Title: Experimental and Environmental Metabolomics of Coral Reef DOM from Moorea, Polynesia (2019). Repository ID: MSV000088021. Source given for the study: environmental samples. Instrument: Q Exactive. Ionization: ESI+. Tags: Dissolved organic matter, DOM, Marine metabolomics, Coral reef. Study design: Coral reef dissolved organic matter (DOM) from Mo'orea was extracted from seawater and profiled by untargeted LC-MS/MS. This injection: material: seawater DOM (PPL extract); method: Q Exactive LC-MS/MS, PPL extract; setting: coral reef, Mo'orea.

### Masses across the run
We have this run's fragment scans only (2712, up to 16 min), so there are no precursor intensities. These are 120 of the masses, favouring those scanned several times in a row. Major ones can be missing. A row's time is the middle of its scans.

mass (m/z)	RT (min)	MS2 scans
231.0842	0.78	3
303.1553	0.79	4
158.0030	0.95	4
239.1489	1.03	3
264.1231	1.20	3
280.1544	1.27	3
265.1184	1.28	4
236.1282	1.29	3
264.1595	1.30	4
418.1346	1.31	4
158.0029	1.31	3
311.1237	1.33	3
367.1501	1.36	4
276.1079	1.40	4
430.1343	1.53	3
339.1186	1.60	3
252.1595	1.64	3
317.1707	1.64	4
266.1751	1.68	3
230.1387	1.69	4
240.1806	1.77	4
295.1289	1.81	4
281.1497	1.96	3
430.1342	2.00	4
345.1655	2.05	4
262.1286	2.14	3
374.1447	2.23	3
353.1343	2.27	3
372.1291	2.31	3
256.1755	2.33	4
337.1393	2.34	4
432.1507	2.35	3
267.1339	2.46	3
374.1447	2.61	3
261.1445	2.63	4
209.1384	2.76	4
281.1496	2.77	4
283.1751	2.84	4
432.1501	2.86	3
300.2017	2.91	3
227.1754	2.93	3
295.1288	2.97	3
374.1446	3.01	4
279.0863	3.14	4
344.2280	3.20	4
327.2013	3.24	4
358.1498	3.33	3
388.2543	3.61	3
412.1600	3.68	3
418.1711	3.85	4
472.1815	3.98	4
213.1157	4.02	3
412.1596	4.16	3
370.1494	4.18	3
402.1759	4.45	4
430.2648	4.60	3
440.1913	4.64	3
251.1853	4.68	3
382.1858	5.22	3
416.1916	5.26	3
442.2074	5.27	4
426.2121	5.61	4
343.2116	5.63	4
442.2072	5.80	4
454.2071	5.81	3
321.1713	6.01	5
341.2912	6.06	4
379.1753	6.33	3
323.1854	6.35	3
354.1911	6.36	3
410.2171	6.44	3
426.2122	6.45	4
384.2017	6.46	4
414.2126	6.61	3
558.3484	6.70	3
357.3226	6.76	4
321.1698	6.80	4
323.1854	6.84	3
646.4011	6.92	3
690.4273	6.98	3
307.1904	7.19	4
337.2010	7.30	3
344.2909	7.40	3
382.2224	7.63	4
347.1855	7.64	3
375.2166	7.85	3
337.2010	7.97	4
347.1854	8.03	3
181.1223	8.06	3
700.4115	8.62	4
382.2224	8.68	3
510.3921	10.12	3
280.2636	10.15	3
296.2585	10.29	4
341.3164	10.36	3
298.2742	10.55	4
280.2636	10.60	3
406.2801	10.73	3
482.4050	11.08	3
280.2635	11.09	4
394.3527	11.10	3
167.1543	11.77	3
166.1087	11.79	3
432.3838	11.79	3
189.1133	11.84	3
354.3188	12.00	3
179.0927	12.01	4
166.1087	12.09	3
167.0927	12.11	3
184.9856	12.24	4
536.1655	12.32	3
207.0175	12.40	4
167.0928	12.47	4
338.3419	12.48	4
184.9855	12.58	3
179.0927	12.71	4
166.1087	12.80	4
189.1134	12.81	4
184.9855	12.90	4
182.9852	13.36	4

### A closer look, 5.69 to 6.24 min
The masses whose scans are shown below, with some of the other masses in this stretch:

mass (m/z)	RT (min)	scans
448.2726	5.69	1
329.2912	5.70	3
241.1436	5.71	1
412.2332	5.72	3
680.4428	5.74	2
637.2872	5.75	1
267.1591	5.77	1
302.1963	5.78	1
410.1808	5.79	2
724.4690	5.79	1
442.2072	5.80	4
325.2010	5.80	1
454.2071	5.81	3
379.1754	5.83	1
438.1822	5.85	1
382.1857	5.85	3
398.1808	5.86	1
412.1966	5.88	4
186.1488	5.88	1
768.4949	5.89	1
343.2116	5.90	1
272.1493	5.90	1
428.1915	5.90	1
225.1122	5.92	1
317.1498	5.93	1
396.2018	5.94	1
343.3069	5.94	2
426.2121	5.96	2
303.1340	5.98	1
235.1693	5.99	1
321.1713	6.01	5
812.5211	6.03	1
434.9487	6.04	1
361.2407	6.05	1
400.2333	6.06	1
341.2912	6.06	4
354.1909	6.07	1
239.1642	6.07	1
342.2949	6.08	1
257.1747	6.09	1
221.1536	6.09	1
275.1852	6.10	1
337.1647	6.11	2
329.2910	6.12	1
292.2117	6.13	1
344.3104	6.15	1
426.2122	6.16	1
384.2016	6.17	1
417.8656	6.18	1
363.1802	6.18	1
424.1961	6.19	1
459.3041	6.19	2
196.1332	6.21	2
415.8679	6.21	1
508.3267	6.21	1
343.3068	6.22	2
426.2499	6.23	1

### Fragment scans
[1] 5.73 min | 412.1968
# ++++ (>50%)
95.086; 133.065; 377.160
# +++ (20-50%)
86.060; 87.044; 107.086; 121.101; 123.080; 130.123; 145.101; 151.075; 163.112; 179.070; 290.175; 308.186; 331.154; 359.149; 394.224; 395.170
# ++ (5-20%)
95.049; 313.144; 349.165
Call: The ion is C20H30NO8+.

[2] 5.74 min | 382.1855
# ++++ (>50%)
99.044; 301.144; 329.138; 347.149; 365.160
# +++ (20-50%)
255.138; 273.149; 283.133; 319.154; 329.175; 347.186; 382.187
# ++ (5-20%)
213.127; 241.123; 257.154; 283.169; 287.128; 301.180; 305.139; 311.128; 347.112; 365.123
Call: Likely formula C19H24O7 ([M+NH4]+, ion C19H28NO7+).

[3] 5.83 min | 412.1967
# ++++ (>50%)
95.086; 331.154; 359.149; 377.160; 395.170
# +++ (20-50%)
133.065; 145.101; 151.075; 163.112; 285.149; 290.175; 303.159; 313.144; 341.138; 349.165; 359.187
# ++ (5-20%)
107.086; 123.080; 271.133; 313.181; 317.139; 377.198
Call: The ion is C20H30NO8+.

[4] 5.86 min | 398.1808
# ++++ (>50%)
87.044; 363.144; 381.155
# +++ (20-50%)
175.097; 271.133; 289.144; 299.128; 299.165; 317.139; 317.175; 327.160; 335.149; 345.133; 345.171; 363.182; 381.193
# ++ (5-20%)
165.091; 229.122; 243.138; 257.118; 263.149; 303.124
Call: Likely formula C19H24O8 ([M+NH4]+, ion C19H28NO8+).

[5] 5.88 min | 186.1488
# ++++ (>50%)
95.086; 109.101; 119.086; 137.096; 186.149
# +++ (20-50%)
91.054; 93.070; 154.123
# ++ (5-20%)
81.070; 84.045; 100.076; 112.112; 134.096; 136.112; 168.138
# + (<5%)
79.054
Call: The ion is C10H20NO2+.

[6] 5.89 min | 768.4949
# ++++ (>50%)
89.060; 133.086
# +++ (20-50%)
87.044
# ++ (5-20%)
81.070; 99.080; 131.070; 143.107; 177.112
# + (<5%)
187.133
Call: Likely formula C34H70O17 ([M+NH4]+, ion C34H74NO17+). Class: Organooxygen compounds.
Candidates for C34H70O17 [M+NH4]+, with the chance of each: CCC(CO)(COCCOCCOCCOCCOCCOCCOCCO)COCCOCCOCCOCCOCCOCCOCCO (in silico): 0.07; CCC(COCCOCCOCCOCCO)(COCCOCCOCCOCCOCCO)COCCOCCOCCOCCOCCO (in silico): 0.04; something else: 0.89

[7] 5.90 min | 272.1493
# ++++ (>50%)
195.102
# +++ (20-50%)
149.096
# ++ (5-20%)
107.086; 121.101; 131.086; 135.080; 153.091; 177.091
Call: The ion is C13H22NO5+.

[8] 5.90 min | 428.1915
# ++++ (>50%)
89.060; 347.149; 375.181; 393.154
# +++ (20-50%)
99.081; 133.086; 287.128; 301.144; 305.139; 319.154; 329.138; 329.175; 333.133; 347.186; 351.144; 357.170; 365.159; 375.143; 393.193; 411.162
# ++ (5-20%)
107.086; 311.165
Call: Likely formula C20H26O9 ([M+NH4]+, ion C20H30NO9+).

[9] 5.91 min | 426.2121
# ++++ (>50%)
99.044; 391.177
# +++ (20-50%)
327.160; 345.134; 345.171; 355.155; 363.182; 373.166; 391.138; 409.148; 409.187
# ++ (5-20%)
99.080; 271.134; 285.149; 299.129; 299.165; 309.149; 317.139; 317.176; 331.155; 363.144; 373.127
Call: Likely formula C21H28O8 ([M+NH4]+, ion C21H32NO8+).

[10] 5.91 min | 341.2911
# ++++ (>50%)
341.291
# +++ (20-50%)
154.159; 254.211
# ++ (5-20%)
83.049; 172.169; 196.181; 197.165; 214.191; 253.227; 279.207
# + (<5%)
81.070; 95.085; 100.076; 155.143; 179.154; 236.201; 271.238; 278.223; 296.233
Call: Likely formula C18H36N4O2 ([M+H]+, ion C18H37N4O2+).

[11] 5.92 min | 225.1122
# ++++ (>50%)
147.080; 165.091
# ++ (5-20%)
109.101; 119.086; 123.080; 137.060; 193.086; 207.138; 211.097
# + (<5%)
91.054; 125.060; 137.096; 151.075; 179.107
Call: Likely formula C12H16O4 ([M+H]+, ion C12H17O4+).

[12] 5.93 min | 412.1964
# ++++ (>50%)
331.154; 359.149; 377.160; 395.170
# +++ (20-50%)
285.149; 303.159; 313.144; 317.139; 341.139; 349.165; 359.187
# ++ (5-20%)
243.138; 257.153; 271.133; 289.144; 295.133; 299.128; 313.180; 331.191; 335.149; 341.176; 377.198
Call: Likely formula C20H26O8 ([M+NH4]+, ion C20H30NO8+).

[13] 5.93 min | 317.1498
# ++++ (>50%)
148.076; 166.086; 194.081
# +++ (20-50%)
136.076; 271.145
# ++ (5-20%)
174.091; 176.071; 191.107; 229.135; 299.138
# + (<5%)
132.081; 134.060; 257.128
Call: The ion is C17H21N2O4+.

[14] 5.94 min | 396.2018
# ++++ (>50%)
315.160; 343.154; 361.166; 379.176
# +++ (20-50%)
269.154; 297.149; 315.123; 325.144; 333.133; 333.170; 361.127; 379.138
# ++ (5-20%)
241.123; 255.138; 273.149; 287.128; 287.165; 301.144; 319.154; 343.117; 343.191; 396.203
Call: Likely formula C20H26O7 ([M+NH4]+, ion C20H30NO7+).

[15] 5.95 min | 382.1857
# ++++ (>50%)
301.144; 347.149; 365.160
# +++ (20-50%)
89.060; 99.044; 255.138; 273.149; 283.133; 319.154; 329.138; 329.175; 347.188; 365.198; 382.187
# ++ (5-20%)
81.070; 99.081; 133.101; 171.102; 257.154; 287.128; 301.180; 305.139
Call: Likely formula C19H24O7 ([M+NH4]+, ion C19H28NO7+).

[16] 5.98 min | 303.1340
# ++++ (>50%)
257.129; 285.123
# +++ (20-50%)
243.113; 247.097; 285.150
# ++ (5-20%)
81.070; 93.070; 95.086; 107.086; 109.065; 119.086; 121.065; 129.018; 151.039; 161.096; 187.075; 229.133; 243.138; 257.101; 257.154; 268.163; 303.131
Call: Likely formula C16H18N2O4 ([M+H]+, ion C16H19N2O4+).
Candidates for C16H18N2O4 [M+H]+, with the chance of each: C=CC1=C(C)C(=CC2=C(C)C(CCC(=O)O)C(=O)N2)NC1=O: 0.07; C=CC1=C(C)C(=O)NC1=CC1=C(C)C(CCC(=O)O)C(=O)N1: 0.06; something else: 0.87

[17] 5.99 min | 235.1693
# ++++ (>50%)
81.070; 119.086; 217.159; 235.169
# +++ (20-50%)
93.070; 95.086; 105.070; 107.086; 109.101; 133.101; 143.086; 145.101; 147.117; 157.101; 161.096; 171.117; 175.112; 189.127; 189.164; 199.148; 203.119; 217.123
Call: The ion is C15H23O2+.

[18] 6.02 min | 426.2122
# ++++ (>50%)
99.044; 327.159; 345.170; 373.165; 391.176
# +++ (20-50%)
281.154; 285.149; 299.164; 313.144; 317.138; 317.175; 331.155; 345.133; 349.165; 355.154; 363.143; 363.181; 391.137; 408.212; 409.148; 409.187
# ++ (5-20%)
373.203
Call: Likely formula C21H28O8 ([M+NH4]+, ion C21H32NO8+).

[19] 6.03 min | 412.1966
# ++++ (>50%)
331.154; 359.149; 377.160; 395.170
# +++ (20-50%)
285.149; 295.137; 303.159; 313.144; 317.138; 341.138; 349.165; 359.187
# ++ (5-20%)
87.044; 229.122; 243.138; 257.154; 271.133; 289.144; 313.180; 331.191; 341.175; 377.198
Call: Likely formula C20H26O8 ([M+NH4]+, ion C20H30NO8+).

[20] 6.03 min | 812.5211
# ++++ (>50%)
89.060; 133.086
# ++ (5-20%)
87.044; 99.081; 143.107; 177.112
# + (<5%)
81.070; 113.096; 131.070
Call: Likely formula C36H74O18 ([M+NH4]+, ion C36H78NO18+). Class: Organooxygen compounds.

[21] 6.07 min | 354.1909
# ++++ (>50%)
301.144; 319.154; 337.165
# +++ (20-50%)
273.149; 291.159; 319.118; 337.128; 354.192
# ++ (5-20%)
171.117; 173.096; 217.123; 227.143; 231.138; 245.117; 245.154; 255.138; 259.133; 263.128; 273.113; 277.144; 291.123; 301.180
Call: The ion is C18H28NO6+.

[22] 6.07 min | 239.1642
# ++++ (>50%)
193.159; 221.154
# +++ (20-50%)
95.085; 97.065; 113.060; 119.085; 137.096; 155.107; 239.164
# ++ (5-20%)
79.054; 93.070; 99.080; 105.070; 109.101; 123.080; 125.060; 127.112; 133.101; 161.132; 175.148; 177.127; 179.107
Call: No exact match. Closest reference: 5-(6-Methyl-6-hydroxyheptyl)furan-2(5H)-one, CC(C)(O)CCCCCC1C=CC(=O)O1 ([M+H-H2O]+ 195.1380), shifted by +44.0262 (+C2H4O). Ion formula C14H23O3+. Treat the relationship as a lead only.

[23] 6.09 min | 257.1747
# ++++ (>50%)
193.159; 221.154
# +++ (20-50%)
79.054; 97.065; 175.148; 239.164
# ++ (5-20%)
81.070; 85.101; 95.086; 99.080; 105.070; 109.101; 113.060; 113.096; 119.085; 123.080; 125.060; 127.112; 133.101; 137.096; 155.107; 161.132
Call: Likely formula C14H24O4 ([M+H]+, ion C14H25O4+).

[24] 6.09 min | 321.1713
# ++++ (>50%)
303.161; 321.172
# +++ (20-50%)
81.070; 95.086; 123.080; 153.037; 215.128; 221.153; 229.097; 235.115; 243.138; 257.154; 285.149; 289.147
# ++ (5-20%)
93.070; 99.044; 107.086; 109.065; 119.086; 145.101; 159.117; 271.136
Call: Precursor loses H2O to 303.161. By mass alone: 123.080 C8H11O+, 119.086 C9H11+, 107.086 C8H11+, 95.086 C7H11+, 81.070 C6H9+. No formula scored well. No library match.

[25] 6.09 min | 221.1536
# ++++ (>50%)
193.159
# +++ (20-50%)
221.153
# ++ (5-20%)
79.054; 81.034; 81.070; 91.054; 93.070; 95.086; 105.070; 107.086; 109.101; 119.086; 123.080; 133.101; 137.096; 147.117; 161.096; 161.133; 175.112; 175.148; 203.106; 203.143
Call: The ion is C14H21O2+.

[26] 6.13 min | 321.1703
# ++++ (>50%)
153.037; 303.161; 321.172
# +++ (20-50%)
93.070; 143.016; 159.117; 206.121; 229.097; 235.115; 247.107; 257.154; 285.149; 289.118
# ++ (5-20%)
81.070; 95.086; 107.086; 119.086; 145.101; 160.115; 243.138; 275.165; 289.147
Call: Precursor loses H2O to 303.161, 2 H2O to 285.149, CH2O2 + H2O to 257.154, C6H10O5 to 159.117. The ion is C18H25O5+. A better scan would help confirm this.

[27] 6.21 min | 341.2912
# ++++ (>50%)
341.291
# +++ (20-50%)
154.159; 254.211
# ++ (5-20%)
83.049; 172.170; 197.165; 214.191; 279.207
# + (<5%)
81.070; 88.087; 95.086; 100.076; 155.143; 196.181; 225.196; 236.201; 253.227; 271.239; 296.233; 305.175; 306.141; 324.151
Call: Likely formula C18H36N4O2 ([M+H]+, ion C18H37N4O2+).

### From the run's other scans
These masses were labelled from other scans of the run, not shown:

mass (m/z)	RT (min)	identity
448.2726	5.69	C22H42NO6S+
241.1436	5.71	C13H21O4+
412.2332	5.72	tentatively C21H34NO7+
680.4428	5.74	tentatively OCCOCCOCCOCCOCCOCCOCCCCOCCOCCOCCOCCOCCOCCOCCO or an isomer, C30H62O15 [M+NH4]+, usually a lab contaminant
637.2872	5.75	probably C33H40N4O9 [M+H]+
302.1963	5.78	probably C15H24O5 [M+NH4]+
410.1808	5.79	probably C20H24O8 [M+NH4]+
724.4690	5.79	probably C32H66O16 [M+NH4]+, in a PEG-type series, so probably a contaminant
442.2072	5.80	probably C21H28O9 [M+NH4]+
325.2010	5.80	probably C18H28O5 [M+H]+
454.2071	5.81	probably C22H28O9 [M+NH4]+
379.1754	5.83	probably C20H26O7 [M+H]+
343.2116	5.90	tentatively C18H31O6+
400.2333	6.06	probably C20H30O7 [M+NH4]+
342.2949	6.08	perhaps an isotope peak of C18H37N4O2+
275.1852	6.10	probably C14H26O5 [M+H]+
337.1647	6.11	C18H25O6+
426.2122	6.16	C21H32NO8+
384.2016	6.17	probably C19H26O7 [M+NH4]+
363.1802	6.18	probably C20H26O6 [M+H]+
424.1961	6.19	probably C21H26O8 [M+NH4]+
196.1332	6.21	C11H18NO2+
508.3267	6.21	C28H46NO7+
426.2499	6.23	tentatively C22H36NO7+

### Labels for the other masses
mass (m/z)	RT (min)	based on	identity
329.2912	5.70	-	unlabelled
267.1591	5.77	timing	probably [M+H-H2O]+ of the molecule that gives 302.1963 (C15H24O5)
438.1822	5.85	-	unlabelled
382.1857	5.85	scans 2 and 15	probably C19H24O7 [M+NH4]+
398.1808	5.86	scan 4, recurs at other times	probably C19H24O8 [M+NH4]+ (perhaps background, or a peak's tail)
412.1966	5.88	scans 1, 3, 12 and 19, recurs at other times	probably C20H26O8 [M+NH4]+ (perhaps background, or a peak's tail)
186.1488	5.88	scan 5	C10H20NO2+
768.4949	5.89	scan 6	probably C34H70O17 [M+NH4]+, in a PEG-type series, so probably a contaminant
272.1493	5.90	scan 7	C13H22NO5+
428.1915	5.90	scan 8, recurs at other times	probably C20H26O9 [M+NH4]+ (perhaps background, or a peak's tail)
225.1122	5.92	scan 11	probably C12H16O4 [M+H]+
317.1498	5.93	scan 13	C17H21N2O4+
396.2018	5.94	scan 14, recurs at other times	probably C20H26O7 [M+NH4]+ (perhaps background, or a peak's tail)
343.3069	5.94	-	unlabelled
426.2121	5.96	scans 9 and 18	probably C21H28O8 [M+NH4]+
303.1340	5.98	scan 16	probably C16H18N2O4 [M+H]+
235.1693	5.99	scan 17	C15H23O2+
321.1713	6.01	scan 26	probably C18H25O5+
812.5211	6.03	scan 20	probably C36H74O18 [M+NH4]+, in a PEG-type series, so probably a contaminant
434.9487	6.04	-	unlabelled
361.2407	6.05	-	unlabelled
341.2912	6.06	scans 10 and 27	probably C18H36N4O2 [M+H]+
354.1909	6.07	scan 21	C18H28NO6+
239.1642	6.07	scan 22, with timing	probably [M+H-2H2O]+ of the molecule that gives 275.1852 (C14H26O5)
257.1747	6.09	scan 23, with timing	probably [M+H-H2O]+ of the molecule that gives 275.1852 (C14H26O5)
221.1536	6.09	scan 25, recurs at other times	C14H21O2+ (perhaps background, or a peak's tail)
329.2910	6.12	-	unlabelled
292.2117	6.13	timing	probably [M+NH4]+ of the molecule that gives 275.1852 (C14H26O5)
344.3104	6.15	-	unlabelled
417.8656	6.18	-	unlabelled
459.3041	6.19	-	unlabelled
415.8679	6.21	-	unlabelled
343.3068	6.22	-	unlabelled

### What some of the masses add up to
- At 5.78 min, 2 masses probably come from one molecule, C15H24O5: 302.1963 [M+NH4]+ and 267.1591 [M+H-H2O]+.
- At 6.10 min, 4 masses probably come from one molecule, C14H26O5: 275.1852 [M+H]+, 292.2117 [M+NH4]+, 257.1747 [M+H-H2O]+ and 239.1642 [M+H-2H2O]+.